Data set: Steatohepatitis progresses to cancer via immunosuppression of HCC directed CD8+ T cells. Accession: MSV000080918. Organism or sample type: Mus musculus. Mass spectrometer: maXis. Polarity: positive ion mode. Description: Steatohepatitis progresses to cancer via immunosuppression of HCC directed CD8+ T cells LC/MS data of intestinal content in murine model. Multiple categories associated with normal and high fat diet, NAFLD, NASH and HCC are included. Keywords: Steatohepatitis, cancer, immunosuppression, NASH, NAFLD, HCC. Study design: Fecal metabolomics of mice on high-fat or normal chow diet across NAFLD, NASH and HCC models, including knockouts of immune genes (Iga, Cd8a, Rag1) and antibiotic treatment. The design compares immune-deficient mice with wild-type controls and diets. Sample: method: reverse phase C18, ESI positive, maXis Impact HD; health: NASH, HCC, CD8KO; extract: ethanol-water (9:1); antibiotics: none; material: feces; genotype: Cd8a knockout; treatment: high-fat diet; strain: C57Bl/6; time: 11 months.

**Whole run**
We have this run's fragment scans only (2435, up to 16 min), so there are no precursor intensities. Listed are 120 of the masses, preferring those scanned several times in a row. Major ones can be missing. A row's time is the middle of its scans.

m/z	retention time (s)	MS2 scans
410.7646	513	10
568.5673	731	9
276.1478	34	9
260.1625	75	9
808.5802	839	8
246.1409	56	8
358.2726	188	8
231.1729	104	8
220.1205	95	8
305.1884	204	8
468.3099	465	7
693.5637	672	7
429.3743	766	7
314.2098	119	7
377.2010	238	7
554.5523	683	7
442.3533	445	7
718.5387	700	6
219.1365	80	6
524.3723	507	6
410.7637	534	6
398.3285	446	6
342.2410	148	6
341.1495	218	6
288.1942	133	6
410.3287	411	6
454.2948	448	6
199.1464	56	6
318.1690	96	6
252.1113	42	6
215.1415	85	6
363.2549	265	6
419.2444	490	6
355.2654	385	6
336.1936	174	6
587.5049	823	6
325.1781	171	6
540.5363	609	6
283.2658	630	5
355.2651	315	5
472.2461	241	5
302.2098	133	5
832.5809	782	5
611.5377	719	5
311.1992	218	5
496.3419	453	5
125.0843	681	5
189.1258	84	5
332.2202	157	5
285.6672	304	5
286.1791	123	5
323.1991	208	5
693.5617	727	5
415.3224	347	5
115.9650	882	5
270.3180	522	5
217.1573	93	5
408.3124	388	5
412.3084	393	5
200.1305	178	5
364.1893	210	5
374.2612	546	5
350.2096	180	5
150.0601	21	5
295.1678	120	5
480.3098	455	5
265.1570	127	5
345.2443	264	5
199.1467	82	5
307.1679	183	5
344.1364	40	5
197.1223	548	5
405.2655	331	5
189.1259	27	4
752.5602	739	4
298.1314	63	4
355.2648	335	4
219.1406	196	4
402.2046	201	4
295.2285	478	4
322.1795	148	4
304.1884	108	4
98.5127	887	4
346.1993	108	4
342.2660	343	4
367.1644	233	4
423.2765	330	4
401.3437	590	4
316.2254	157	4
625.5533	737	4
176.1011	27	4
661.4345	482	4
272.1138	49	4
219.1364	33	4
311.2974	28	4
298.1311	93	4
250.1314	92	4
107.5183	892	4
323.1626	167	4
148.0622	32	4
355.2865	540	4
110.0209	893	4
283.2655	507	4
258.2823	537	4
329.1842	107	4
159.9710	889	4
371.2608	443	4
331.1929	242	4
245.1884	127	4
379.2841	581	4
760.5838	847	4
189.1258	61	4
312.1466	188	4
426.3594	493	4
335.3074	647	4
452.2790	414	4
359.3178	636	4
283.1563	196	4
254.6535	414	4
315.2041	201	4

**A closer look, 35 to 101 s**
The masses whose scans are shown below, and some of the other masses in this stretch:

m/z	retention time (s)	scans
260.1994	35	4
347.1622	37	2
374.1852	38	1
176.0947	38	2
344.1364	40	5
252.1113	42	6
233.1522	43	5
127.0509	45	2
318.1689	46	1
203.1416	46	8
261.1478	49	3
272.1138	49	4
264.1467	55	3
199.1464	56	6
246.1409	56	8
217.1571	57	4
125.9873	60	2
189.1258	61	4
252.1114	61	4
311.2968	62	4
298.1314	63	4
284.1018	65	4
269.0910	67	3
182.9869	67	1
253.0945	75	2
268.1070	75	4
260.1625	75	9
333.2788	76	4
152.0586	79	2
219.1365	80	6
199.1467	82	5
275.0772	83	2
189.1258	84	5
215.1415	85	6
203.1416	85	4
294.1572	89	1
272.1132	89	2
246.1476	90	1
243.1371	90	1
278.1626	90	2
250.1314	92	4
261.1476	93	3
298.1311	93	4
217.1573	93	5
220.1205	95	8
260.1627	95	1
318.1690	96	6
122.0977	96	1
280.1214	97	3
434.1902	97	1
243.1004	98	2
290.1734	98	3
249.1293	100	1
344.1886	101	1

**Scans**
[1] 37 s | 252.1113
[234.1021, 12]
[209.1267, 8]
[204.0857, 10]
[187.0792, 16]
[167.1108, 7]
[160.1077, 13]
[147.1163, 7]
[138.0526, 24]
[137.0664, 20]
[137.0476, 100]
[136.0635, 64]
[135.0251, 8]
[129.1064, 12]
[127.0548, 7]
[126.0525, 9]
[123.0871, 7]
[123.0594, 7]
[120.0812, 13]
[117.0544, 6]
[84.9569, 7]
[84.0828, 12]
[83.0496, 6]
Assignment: Tentatively Deoxyadenosine, Nc1ncnc2c1ncn2C1CC(O)C(CO)O1 (C10H13N5O3, [M+H]+). A better scan would help confirm this. Estimated probability 0.54.
Chance of each structure for C10H13N5O3 [M+H]+: Deoxyadenosine, Nc1ncnc2c1ncn2C1CC(O)C(CO)O1: 0.54; 5'-deoxyadenosine, CC1OC(n2cnc3c(N)ncnc32)C(O)C1O: 0.04; cordycepin, Nc1ncnc2c1ncn2C1OC(CO)CC1O: 0.03; none of these: 0.39
Peaks: 234.1021 C10H12N5O2+ loss of H2O; 137.0476 C5H5N4O+ loss of C5H9NO2; 136.0635 C5H6N5+ loss of C5H8O3; 120.0812 C8H10N+ loss of C2H4N4O3; 84.0828 C5H10N+ loss of C5H4N4O3; 83.0496 C5H7O+ loss of C5H7N5O2

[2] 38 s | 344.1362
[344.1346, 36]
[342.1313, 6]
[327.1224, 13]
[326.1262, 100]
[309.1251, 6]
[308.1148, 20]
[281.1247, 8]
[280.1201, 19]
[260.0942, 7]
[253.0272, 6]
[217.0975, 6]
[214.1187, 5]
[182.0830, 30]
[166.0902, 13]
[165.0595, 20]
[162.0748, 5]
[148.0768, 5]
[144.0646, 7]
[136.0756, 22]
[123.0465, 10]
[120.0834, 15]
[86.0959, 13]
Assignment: [M+H]+ of C15H21NO8; a weak lead is N-(1-deoxy-fructopyranos-1-yl)-tyrosine betaine, O=C(O)C(Cc1ccc(O)cc1)NCC1(O)OCC(O)C(O)C1O or something close to it. Estimated probability 0.50.
Chance of each structure for C15H21NO8 [M+H]+: N-(1-deoxy-fructopyranos-1-yl)-tyrosine betaine, O=C(O)C(Cc1ccc(O)cc1)NCC1(O)OCC(O)C(O)C1O: 0.25; N-Fructosyl tyrosine, O=C(O)C(Cc1ccc(O)cc1)NCC1(O)OC(CO)C(O)C1O: 0.17; none of these: 0.58
Peaks: 344.1346 C15H22NO8+ precursor; 326.1262 C15H20NO7+ loss of H2O; 308.1148 C15H18NO6+ loss of 2 H2O; 280.1201 C14H18NO5+ loss of CH2O2 + H2O; 260.0942 C14H14NO4+; 182.0830 C9H12NO3+ loss of C6H10O5; 148.0768 C9H10NO+ loss of C6H12O7; 136.0756 C8H10NO+; 123.0465 C7H7O2+; 120.0834 C8H10N+; 86.0959 C5H12N+

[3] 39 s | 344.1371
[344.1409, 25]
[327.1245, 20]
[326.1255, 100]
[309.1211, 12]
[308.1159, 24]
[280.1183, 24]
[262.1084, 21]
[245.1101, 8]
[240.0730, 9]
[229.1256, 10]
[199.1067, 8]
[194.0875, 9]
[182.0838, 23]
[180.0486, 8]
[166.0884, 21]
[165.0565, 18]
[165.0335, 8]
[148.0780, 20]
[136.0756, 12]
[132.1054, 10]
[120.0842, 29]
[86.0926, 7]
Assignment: Best ion formula, uncertain: C15H22NO8+. Estimated probability 0.57.
Peaks: 344.1409 C15H22NO8+ precursor; 326.1255 C15H20NO7+ loss of H2O; 308.1159 C15H18NO6+ loss of 2 H2O; 280.1183 C14H18NO5+ loss of CH2O2 + H2O; 262.1084 C14H16NO4+; 240.0730 C7H14NO8+ loss of C8H8; 182.0838 C9H12NO3+ loss of C6H10O5; 166.0884 C9H12NO2+ loss of C6H10O6; 165.0565 C9H9O3+ loss of C6H13NO5; 148.0780 C9H10NO+ loss of C6H12O7; 136.0756 C8H10NO+

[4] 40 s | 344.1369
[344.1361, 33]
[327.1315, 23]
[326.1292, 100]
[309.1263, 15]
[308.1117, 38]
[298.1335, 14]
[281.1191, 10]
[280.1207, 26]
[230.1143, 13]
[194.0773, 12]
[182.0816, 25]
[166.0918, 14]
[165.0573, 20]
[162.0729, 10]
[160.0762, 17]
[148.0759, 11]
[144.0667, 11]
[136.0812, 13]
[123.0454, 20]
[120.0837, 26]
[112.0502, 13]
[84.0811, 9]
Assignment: Ion C15H22NO8+, likely [M+H]+ of C15H21NO8; structure open. Estimated probability 0.92. Class: Carboxylic acids and derivatives. A better scan would help confirm this.
Chance of each structure for C15H21NO8 [M+H]+: N-(1-deoxy-fructopyranos-1-yl)-tyrosine betaine, O=C(O)C(Cc1ccc(O)cc1)NCC1(O)OCC(O)C(O)C1O: 0.23; N-Fructosyl tyrosine, O=C(O)C(Cc1ccc(O)cc1)NCC1(O)OC(CO)C(O)C1O: 0.15; none of these: 0.62
Peaks: 344.1361 C15H22NO8+ precursor; 326.1292 C15H20NO7+ loss of H2O; 308.1117 C15H18NO6+ loss of 2 H2O; 298.1335 C14H20NO6+ loss of CH2O2; 280.1207 C14H18NO5+ loss of CH2O2 + H2O; 182.0816 C9H12NO3+ loss of C6H10O5; 165.0573 C9H9O3+ loss of C6H13NO5; 160.0762 C10H10NO+ loss of C5H12O7; 148.0759 C9H10NO+ loss of C6H12O7; 144.0667 C6H10NO3+; 123.0454 C7H7O2+; 84.0811 C5H10N+

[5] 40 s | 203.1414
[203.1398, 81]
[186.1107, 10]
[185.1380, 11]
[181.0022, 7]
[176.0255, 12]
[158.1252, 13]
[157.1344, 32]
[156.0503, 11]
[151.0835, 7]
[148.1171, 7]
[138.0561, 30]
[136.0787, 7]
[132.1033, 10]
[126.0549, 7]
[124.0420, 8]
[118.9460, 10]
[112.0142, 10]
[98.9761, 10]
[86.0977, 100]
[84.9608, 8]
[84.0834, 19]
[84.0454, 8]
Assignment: Ion C9H19N2O3+, likely [M+H]+ of C9H18N2O3; structure open. A better scan would help confirm this. Estimated probability 0.75.
Chance of each structure for C9H18N2O3 [M+H]+: Ala-Leu, CC(C)CC(NC(=O)C(C)N)C(=O)O: 0.29; Ala-Ile, CCC(C)C(NC(=O)C(C)N)C(=O)O: 0.18; H-Beta-Ala-Leu-OH, CC(C)CC(NC(=O)CCN)C(=O)O: 0.05; none of these: 0.48
Peaks: 203.1398 C9H19N2O3+ precursor; 157.1344 C8H17N2O+ loss of CH2O2; 136.0787 C8H10NO+; 132.1033 C6H14NO2+ loss of C3H5NO; 126.0549 C6H8NO2+; 86.0977 C5H12N+ loss of C4H7NO3; 84.0454 C4H6NO+ loss of C5H13NO2

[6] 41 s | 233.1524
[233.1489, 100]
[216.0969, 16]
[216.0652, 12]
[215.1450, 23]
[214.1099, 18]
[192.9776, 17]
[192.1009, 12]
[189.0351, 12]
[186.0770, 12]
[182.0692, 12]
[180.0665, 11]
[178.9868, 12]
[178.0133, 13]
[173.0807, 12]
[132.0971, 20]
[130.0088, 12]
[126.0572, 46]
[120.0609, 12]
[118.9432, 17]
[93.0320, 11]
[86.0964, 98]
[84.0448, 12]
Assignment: Composition C10H21N2O4+; not identified further. A better scan would help confirm this.

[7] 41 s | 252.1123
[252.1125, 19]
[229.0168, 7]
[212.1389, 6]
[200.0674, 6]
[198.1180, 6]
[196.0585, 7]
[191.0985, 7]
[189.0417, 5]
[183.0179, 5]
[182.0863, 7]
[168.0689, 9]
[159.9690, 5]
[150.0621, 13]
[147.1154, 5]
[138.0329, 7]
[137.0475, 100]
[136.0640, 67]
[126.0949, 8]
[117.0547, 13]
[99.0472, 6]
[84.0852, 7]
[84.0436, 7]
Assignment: Ion C10H14N5O3+, likely [M+H]+ of C10H13N5O3; structure open. A better scan would help confirm this. Estimated probability 0.72.
Chance of each structure for C10H13N5O3 [M+H]+: cordycepin, Nc1ncnc2c1ncn2C1OC(CO)CC1O: 0.08; Deoxyadenosine, Nc1ncnc2c1ncn2C1CC(O)C(CO)O1: 0.03; 5'-deoxyadenosine, CC1OC(n2cnc3c(N)ncnc32)C(O)C1O: 0.03; none of these: 0.86
Peaks: 252.1125 C10H14N5O3+ precursor; 189.0417 C8H5N4O2+; 137.0475 C5H5N4O+ loss of C5H9NO2; 136.0640 C5H6N5+ loss of C5H8O3; 117.0547 C5H9O3+ loss of C5H5N5

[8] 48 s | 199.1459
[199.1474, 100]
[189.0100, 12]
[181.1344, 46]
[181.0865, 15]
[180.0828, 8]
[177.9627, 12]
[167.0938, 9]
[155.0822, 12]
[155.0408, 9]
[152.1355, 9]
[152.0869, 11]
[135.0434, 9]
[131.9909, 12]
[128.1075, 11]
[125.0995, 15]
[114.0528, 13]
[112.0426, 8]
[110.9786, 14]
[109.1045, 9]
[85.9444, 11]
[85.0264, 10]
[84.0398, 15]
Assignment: Composition C10H19N2O2+; not identified further. A better scan would help confirm this.

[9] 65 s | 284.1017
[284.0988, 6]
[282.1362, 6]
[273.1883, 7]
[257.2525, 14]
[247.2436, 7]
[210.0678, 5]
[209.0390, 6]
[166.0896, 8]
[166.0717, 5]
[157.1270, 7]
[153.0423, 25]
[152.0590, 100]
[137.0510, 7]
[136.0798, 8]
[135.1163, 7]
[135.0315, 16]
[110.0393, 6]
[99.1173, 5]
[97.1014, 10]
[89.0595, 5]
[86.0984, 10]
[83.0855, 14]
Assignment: Ion C10H14N5O5+, likely [M+H]+ of C10H13N5O5; structure open. Estimated probability 0.78.
Chance of each structure for C10H13N5O5 [M+H]+: Guanosine, Nc1nc2c(ncn2C2OC(CO)C(O)C2O)c(=O)[nH]1: 0.26; Nc1nc2c(ncn2CC2OC(O)C(O)C2O)c(=O)[nH]1: 0.06; Nc1nc2c(ncn2C2(O)C(O)COC2CO)c(=O)[nH]1: 0.03; none of these: 0.65
Peaks: 284.0988 C10H14N5O5+ precursor; 153.0423 C5H5N4O2+ loss of C5H9NO3; 152.0590 C5H6N5O+ loss of C5H8O4; 97.1014 C7H13+ loss of C3HN5O5; 89.0595 C4H9O2+ loss of C6H5N5O3; 83.0855 C6H11+

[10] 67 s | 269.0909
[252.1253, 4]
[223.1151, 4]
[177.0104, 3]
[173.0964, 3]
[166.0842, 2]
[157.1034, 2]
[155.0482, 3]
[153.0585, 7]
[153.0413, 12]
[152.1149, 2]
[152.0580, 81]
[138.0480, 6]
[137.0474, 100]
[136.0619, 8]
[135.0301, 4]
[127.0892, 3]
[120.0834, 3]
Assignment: [M+H]+ of C10H12N4O5; a weak lead is Inosine, O=c1nc[nH]c2c1ncn2C1OC(CO)C(O)C1O or something close to it. A better scan would help confirm this. Estimated probability 0.51.
Chance of each structure for C10H12N4O5 [M+H]+: Inosine, O=c1nc[nH]c2c1ncn2C1OC(CO)C(O)C1O: 0.38; Allopurinol riboside, OCC1OC(n2ncc3c(O)ncnc32)C(O)C1O: 0.16; none of these: 0.46
Peaks: 153.0413 C5H5N4O2+ loss of C5H8O3; 152.0580 C4H10NO5+ loss of C6H3N3; 137.0474 C5H5N4O+ loss of C5H8O4; 136.0619 C4H10NO4+ loss of C6H3N3O

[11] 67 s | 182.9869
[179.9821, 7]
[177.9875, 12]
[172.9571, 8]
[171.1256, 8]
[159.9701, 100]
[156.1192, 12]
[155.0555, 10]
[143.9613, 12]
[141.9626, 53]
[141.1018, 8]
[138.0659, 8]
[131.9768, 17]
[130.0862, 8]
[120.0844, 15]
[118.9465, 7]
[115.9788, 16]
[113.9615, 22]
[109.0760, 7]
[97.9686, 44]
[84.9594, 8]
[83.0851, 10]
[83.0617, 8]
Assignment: Reads as inorganic or metal-containing ion. Estimated probability 0.80.

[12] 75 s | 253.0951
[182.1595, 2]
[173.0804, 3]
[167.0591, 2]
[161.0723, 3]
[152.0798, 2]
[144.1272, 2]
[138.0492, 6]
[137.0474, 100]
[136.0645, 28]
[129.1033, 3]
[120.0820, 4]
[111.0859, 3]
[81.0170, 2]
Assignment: Tentatively Deoxyinosine, O=c1[nH]cnc2c1ncn2C1CC(O)C(CO)O1 (C10H12N4O4, [M+H]+). Estimated probability 0.59.
Chance of each structure for C10H12N4O4 [M+H]+: Deoxyinosine, O=c1[nH]cnc2c1ncn2C1CC(O)C(CO)O1: 0.59; none of these: 0.41
Peaks: 137.0474 C5H5N4O+ loss of C5H8O3; 120.0820 C8H10N+ loss of C2H3N3O4

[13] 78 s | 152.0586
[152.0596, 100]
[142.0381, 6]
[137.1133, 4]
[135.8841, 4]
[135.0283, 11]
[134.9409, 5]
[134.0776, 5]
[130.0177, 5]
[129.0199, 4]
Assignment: Best ion formula, uncertain: C5H6N5O+. A better scan would help confirm this.

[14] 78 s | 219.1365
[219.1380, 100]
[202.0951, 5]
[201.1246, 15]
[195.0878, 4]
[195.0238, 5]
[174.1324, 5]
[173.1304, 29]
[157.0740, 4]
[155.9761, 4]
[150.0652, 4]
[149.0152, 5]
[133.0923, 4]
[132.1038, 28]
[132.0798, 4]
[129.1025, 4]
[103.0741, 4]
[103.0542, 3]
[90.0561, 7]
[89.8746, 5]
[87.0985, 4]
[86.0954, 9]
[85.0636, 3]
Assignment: Ion C9H19N2O4+, likely [M+H]+ of C9H18N2O4; structure open. A better scan would help confirm this. Estimated probability 0.83.
Chance of each structure for C9H18N2O4 [M+H]+: Serylleucine, CC(C)CC(NC(=O)C(N)CO)C(=O)O: 0.35; Ser-Ile, CCC(C)C(NC(=O)C(N)CO)C(=O)O: 0.03; none of these: 0.62
Peaks: 219.1380 C9H19N2O4+ precursor; 201.1246 C9H17N2O3+ loss of H2O; 173.1304 C8H17N2O2+ loss of CH2O2; 132.1038 C6H14NO2+ loss of C3H5NO2; 129.1025 C6H13N2O+ loss of C3H6O3; 103.0542 C8H7+; 90.0561 C3H8NO2+ loss of C6H11NO2; 86.0954 C5H12N+ loss of C4H7NO4

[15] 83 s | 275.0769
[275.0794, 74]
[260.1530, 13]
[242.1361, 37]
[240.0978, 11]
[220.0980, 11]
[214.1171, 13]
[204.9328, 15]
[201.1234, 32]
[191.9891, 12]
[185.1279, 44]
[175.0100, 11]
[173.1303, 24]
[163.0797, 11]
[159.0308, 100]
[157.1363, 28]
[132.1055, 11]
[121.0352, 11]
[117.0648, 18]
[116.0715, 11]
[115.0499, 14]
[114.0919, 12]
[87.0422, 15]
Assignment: Composition C10H12N4NaO4+; not identified further. Another ion of the same compound would help confirm this.

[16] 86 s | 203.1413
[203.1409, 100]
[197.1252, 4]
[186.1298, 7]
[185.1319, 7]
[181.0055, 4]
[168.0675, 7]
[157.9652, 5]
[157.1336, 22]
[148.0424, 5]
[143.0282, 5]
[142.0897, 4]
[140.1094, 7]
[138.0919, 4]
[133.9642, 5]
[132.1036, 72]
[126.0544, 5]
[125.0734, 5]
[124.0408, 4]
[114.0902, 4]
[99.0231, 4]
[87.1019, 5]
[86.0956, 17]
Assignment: Best ion formula, uncertain: C9H19N2O3+. Estimated probability 0.86. Class: Carboxylic acids and derivatives.
Chance of each structure for C9H18N2O3 [M+H]+: Ala-Leu, CC(C)CC(NC(=O)C(C)N)C(=O)O: 0.26; Ala-Ile, CCC(C)C(NC(=O)C(C)N)C(=O)O: 0.14; 2-(3-aminopropanoylamino)-3-methylpentanoic acid, CCC(C)C(NC(=O)CCN)C(=O)O: 0.04; none of these: 0.56
Peaks: 203.1409 C9H19N2O3+ precursor; 185.1319 C9H17N2O2+ loss of H2O; 157.1336 C8H17N2O+ loss of CH2O2; 140.1094 C8H14NO+ loss of CH5NO2; 138.0919 C8H12NO+; 132.1036 C6H14NO2+ loss of C3H5NO; 126.0544 C6H8NO2+; 125.0734 C6H9N2O+; 86.0956 C5H12N+ loss of C4H7NO3

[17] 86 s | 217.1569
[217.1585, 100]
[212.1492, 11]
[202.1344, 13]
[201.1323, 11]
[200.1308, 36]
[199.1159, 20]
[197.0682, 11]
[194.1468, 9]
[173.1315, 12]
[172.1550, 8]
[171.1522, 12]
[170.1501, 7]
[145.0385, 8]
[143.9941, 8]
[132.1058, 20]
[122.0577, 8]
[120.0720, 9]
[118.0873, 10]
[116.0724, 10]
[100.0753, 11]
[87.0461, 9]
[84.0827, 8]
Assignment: Composition C10H21N2O3+; not identified further. A better scan would help confirm this.

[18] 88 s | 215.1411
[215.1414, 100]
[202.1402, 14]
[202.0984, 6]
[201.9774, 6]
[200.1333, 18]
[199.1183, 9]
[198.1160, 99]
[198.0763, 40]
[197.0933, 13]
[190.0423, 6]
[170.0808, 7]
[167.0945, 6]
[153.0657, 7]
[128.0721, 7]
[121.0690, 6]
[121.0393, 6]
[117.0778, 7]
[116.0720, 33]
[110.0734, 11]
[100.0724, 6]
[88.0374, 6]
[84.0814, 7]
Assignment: Ion C10H19N2O3+, likely [M+H]+ of C10H18N2O3; structure open. A better scan would help confirm this. Estimated probability 0.74.
Peaks: 215.1414 C10H19N2O3+ precursor; 198.1160 C10H16NO3+ loss of NH3; 170.0808 C8H12NO3+ loss of C2H7N; 153.0657 C7H9N2O2+; 128.0721 C6H10NO2+ loss of C4H9NO; 116.0720 C5H10NO2+ loss of C5H9NO; 84.0814 C5H10N+ loss of C5H9NO3

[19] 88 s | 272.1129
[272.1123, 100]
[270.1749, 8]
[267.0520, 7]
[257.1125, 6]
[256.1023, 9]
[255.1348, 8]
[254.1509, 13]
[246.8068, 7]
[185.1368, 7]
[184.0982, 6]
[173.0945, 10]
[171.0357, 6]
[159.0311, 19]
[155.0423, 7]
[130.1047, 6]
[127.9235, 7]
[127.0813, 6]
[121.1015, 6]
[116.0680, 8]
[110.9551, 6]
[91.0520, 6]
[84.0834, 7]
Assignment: Best ion formula, uncertain: C10H19NNaO6+. Another ion of the same compound would help confirm this.

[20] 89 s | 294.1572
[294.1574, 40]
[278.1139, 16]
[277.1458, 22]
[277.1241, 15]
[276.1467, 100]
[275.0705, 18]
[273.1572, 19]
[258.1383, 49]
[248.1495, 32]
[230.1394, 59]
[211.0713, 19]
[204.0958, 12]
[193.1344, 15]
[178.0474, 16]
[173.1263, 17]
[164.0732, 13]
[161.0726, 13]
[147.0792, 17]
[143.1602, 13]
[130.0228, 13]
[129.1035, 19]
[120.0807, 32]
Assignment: Best ion formula, uncertain: C12H24NO7+. Estimated probability 0.57.
Peaks: 294.1574 C12H24NO7+ precursor; 276.1467 C12H22NO6+ loss of H2O; 258.1383 C12H20NO5+ loss of 2 H2O; 248.1495 C11H22NO5+ loss of CH2O2; 230.1394 C11H20NO4+ loss of CH2O2 + H2O; 164.0732 C9H10NO2+; 120.0807 C8H10N+

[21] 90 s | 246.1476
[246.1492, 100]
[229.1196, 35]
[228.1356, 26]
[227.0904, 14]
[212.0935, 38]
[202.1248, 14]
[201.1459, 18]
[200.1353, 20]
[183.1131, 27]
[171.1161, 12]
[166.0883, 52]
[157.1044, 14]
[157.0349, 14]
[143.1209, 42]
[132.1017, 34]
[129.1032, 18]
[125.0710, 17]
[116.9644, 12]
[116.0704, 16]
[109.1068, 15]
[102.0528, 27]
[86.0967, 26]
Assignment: Ion C10H20N3O4+, likely [M+H]+ of C10H19N3O4; structure open. A better scan would help confirm this. Estimated probability 0.73.
Chance of each structure for C10H19N3O4 [M+H]+: Gly-Leu-Gly, CC(C)CC(NC(=O)CN)C(=O)NCC(=O)O: 0.15; Gly-Gly-Ile, CCC(C)C(NC(=O)CNC(=O)CN)C(=O)O: 0.06; none of these: 0.79
Peaks: 246.1492 C10H20N3O4+ precursor; 229.1196 C10H17N2O4+ loss of NH3; 228.1356 C10H18N3O3+ loss of H2O; 183.1131 C9H15N2O2+ loss of CH5NO2; 171.1161 C8H15N2O2+ loss of C2H5NO2; 166.0883 C9H12NO2+; 143.1209 C7H15N2O+ loss of C3H5NO3; 132.1017 C6H14NO2+ loss of C4H6N2O2; 129.1032 C6H13N2O+ loss of C4H7NO3; 125.0710 C6H9N2O+ loss of C4H11NO3; 116.0704 C5H10NO2+ loss of C5H10N2O2; 86.0967 C5H12N+ loss of C5H8N2O4

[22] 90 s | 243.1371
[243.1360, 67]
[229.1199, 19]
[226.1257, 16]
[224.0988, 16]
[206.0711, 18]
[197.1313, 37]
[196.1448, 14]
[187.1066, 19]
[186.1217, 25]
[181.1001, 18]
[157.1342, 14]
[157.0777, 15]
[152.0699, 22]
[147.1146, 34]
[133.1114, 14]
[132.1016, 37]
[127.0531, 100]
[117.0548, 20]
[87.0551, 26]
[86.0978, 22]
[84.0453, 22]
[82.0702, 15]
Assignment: Ion C11H19N2O4+, likely [M+H]+ of C11H18N2O4; structure open. A better scan would help confirm this. Estimated probability 0.70.
Chance of each structure for C11H18N2O4 [M+H]+: Pyroglutamylleucine, CC(C)CC(NC(=O)C1CCC(=O)N1)C(=O)O: 0.28; PyroglutamylIsoleucine, CCC(C)C(NC(=O)C1CCC(=O)N1)C(=O)O: 0.05; none of these: 0.67
Peaks: 243.1360 C11H19N2O4+ precursor; 229.1199 C10H17N2O4+ loss of CH2; 197.1313 C10H17N2O2+ loss of CH2O2; 181.1001 C9H13N2O2+ loss of C2H6O2; 157.1342 C8H17N2O+ loss of C3H2O3; 157.0777 C10H9N2+; 147.1146 C6H15N2O2+ loss of C5H4O2; 132.1016 C6H14NO2+ loss of C5H5NO2; 127.0531 C5H7N2O2+ loss of C6H12O2; 117.0548 C5H9O3+ loss of C6H10N2O; 87.0551 C3H7N2O+ loss of C8H12O3; 86.0978 C5H12N+ loss of C6H7NO4; 84.0453 C4H6NO+ loss of C7H13NO3

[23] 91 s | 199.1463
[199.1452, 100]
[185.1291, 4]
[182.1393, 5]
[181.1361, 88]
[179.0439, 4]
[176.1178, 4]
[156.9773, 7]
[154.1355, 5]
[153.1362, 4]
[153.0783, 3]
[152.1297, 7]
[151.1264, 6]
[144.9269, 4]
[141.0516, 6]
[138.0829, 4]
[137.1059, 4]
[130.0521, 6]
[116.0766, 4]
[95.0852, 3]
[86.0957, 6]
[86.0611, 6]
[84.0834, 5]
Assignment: Ion C10H19N2O2+, likely [M+H]+ of C10H18N2O2; structure open. A better scan would help confirm this. Estimated probability 0.74.
Peaks: 199.1452 C10H19N2O2+ precursor; 185.1291 C9H17N2O2+ loss of CH2; 181.1361 C10H17N2O+ loss of H2O; 86.0957 C5H12N+ loss of C5H7NO2; 86.0611 C4H8NO+ loss of C6H11NO

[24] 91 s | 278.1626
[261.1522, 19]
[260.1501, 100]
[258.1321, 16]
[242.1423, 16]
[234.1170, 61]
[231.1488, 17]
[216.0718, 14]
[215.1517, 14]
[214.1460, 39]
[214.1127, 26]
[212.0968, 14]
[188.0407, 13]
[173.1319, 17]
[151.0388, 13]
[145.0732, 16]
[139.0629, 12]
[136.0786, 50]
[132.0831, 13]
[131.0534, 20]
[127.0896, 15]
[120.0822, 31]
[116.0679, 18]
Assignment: Best ion formula, uncertain: C12H24NO6+. A better scan would help confirm this. Estimated probability 0.81.
Chance of each structure for C12H23NO6 [M+H]+: O=C(O)CCCCCN1CC(O)C(O)C(O)C1CO: 0.07; CC(C)(CNC(=O)C(O)C(C)(C)CO)C(O)C(=O)O: 0.05; none of these: 0.88
Peaks: 260.1501 C12H22NO5+ loss of H2O; 242.1423 C12H20NO4+ loss of 2 H2O; 214.1460 C11H20NO3+ loss of CH2O2 + H2O; 151.0388 C8H7O3+; 139.0629 C4H11O5+ loss of C8H13NO; 136.0786 C8H10NO+; 132.0831 C9H10N+; 120.0822 C8H10N+

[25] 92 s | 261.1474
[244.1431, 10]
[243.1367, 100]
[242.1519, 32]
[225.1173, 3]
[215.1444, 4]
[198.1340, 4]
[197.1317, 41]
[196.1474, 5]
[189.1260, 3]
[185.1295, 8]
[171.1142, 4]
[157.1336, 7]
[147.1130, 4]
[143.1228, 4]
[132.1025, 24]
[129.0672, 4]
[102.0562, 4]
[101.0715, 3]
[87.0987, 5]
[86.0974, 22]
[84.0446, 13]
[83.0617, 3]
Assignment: [M+H]+ of C11H20N2O5; a weak lead is Glu-Leu, CC(C)CC(NC(=O)C(N)CCC(=O)O)C(=O)O or something close to it. Estimated probability 0.50. Class: Carboxylic acids and derivatives.
Chance of each structure for C11H20N2O5 [M+H]+: Glu-Leu, CC(C)CC(NC(=O)C(N)CCC(=O)O)C(=O)O: 0.18; glutamylisoleucine, CCC(C)C(NC(=O)C(N)CCC(=O)O)C(=O)O: 0.14; gamma-Glutamylleucine, CC(C)CC(NC(=O)CCC(N)C(=O)O)C(=O)O: 0.05; none of these: 0.63
Peaks: 243.1367 C11H19N2O4+ loss of H2O; 197.1317 C10H17N2O2+ loss of CH2O2 + H2O; 185.1295 C9H17N2O2+ loss of C2H4O3; 157.1336 C8H17N2O+ loss of C3H4O4; 132.1025 C6H14NO2+ loss of C5H7NO3; 129.0672 C5H9N2O2+ loss of C6H12O3; 86.0974 C5H12N+ loss of C6H9NO5; 84.0446 C4H6NO+ loss of C7H15NO4

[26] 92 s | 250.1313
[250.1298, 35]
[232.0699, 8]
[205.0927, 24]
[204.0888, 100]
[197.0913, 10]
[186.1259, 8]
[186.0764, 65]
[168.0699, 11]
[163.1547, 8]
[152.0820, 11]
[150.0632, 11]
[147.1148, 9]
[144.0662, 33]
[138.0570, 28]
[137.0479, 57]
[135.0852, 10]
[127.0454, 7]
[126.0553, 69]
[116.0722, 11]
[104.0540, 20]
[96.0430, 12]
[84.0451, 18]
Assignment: Tentatively CCOC1OC(CO)C(O)C(O)C1NC(C)=O (C10H19NO6, [M+H]+). Estimated probability 0.63. Class: Organooxygen compounds.
Chance of each structure for C10H19NO6 [M+H]+: CCOC1OC(CO)C(O)C(O)C1NC(C)=O: 0.63; COC1OC(CO)C(O)C(OC)C1NC(C)=O: 0.03; none of these: 0.34
Peaks: 250.1298 C10H20NO6+ precursor; 204.0888 C8H14NO5+ loss of C2H6O; 186.0764 C8H12NO4+; 144.0662 C6H10NO3+ loss of C4H10O3; 138.0570 C7H8NO2+; 126.0553 C6H8NO2+; 116.0722 C5H10NO2+ loss of C5H10O4; 84.0451 C4H6NO+ loss of C6H14O5

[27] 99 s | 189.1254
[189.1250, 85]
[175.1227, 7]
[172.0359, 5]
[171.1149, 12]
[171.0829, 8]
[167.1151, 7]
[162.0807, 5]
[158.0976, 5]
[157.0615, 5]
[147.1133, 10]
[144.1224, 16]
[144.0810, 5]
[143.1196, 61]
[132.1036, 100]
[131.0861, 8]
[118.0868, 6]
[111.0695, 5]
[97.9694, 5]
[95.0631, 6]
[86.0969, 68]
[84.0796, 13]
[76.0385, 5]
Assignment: Likely Gly-Leu, CC(C)CC(NC(=O)CN)C(=O)O or a close isomer (C8H16N2O3, [M+H]+). Estimated probability 0.75. Class: Carboxylic acids and derivatives.
Peaks: 189.1250 C8H17N2O3+ precursor; 171.1149 C8H15N2O2+ loss of H2O; 147.1133 C6H15N2O2+ loss of C2H2O; 143.1196 C7H15N2O+ loss of CH2O2; 132.1036 C6H14NO2+ loss of C2H3NO; 118.0868 C5H12NO2+ loss of C3H5NO; 86.0969 C5H12N+ loss of C3H5NO3; 84.0796 C5H10N+ loss of C3H7NO3; 76.0385 C2H6NO2+ loss of C6H11NO

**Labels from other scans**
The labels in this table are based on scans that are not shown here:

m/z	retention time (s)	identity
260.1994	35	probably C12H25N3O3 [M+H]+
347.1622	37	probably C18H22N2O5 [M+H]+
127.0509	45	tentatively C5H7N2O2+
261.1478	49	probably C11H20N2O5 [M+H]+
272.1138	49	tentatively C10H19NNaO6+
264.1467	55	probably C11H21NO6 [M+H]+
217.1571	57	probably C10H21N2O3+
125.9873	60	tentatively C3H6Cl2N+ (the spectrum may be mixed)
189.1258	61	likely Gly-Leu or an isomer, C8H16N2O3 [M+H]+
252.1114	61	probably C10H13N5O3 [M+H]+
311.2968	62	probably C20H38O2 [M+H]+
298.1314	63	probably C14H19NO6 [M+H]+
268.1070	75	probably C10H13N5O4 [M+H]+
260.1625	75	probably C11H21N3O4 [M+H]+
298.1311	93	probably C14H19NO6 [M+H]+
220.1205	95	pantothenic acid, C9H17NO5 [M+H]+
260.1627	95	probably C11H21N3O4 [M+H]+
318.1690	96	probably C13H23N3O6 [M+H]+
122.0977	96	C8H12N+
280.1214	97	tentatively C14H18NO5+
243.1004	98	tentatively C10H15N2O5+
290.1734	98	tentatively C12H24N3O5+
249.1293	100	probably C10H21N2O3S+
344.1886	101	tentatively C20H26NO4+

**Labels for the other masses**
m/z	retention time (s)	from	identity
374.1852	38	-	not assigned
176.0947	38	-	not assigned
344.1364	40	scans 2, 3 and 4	tentatively N-(1-deoxy-fructopyranos-1-yl)-tyrosine betaine or an isomer, C15H21NO8 [M+H]+
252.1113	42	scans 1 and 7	tentatively Deoxyadenosine, C10H13N5O3 [M+H]+
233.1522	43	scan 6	probably C10H21N2O4+
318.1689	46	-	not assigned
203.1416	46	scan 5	probably C9H18N2O3 [M+H]+
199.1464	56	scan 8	probably C10H19N2O2+
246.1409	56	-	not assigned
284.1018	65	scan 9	probably C10H13N5O5 [M+H]+
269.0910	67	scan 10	tentatively Inosine or an isomer, C10H12N4O5 [M+H]+
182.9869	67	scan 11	probably an inorganic or metal-containing ion
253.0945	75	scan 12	tentatively Deoxyinosine, C10H12N4O4 [M+H]+
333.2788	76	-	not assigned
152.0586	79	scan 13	tentatively C5H6N5O+
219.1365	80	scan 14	probably C9H18N2O4 [M+H]+
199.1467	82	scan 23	probably C10H18N2O2 [M+H]+
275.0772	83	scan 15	probably C10H12N4NaO4+
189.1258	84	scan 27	likely Gly-Leu or an isomer, C8H16N2O3 [M+H]+
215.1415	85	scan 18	probably C10H18N2O3 [M+H]+
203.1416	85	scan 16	tentatively C9H19N2O3+
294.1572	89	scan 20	tentatively C12H24NO7+
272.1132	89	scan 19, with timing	probably [M+Na]+ of the molecule that gives 250.1314 (tentatively CCOC1OC(CO)C(O)C(O)C1NC(C)=O)
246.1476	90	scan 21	probably C10H19N3O4 [M+H]+
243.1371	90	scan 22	probably C11H18N2O4 [M+H]+
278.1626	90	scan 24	tentatively C12H24NO6+
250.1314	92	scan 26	tentatively CCOC1OC(CO)C(O)C(O)C1NC(C)=O, C10H19NO6 [M+H]+
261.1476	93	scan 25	tentatively Glu-Leu or an isomer, C11H20N2O5 [M+H]+
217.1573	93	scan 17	probably C10H21N2O3+
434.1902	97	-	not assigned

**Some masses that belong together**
- At 92 s, 2 masses probably come from one molecule, tentatively CCOC1OC(CO)C(O)C(O)C1NC(C)=O (C10H19NO6): 250.1314 [M+H]+ and 272.1132 [M+Na]+.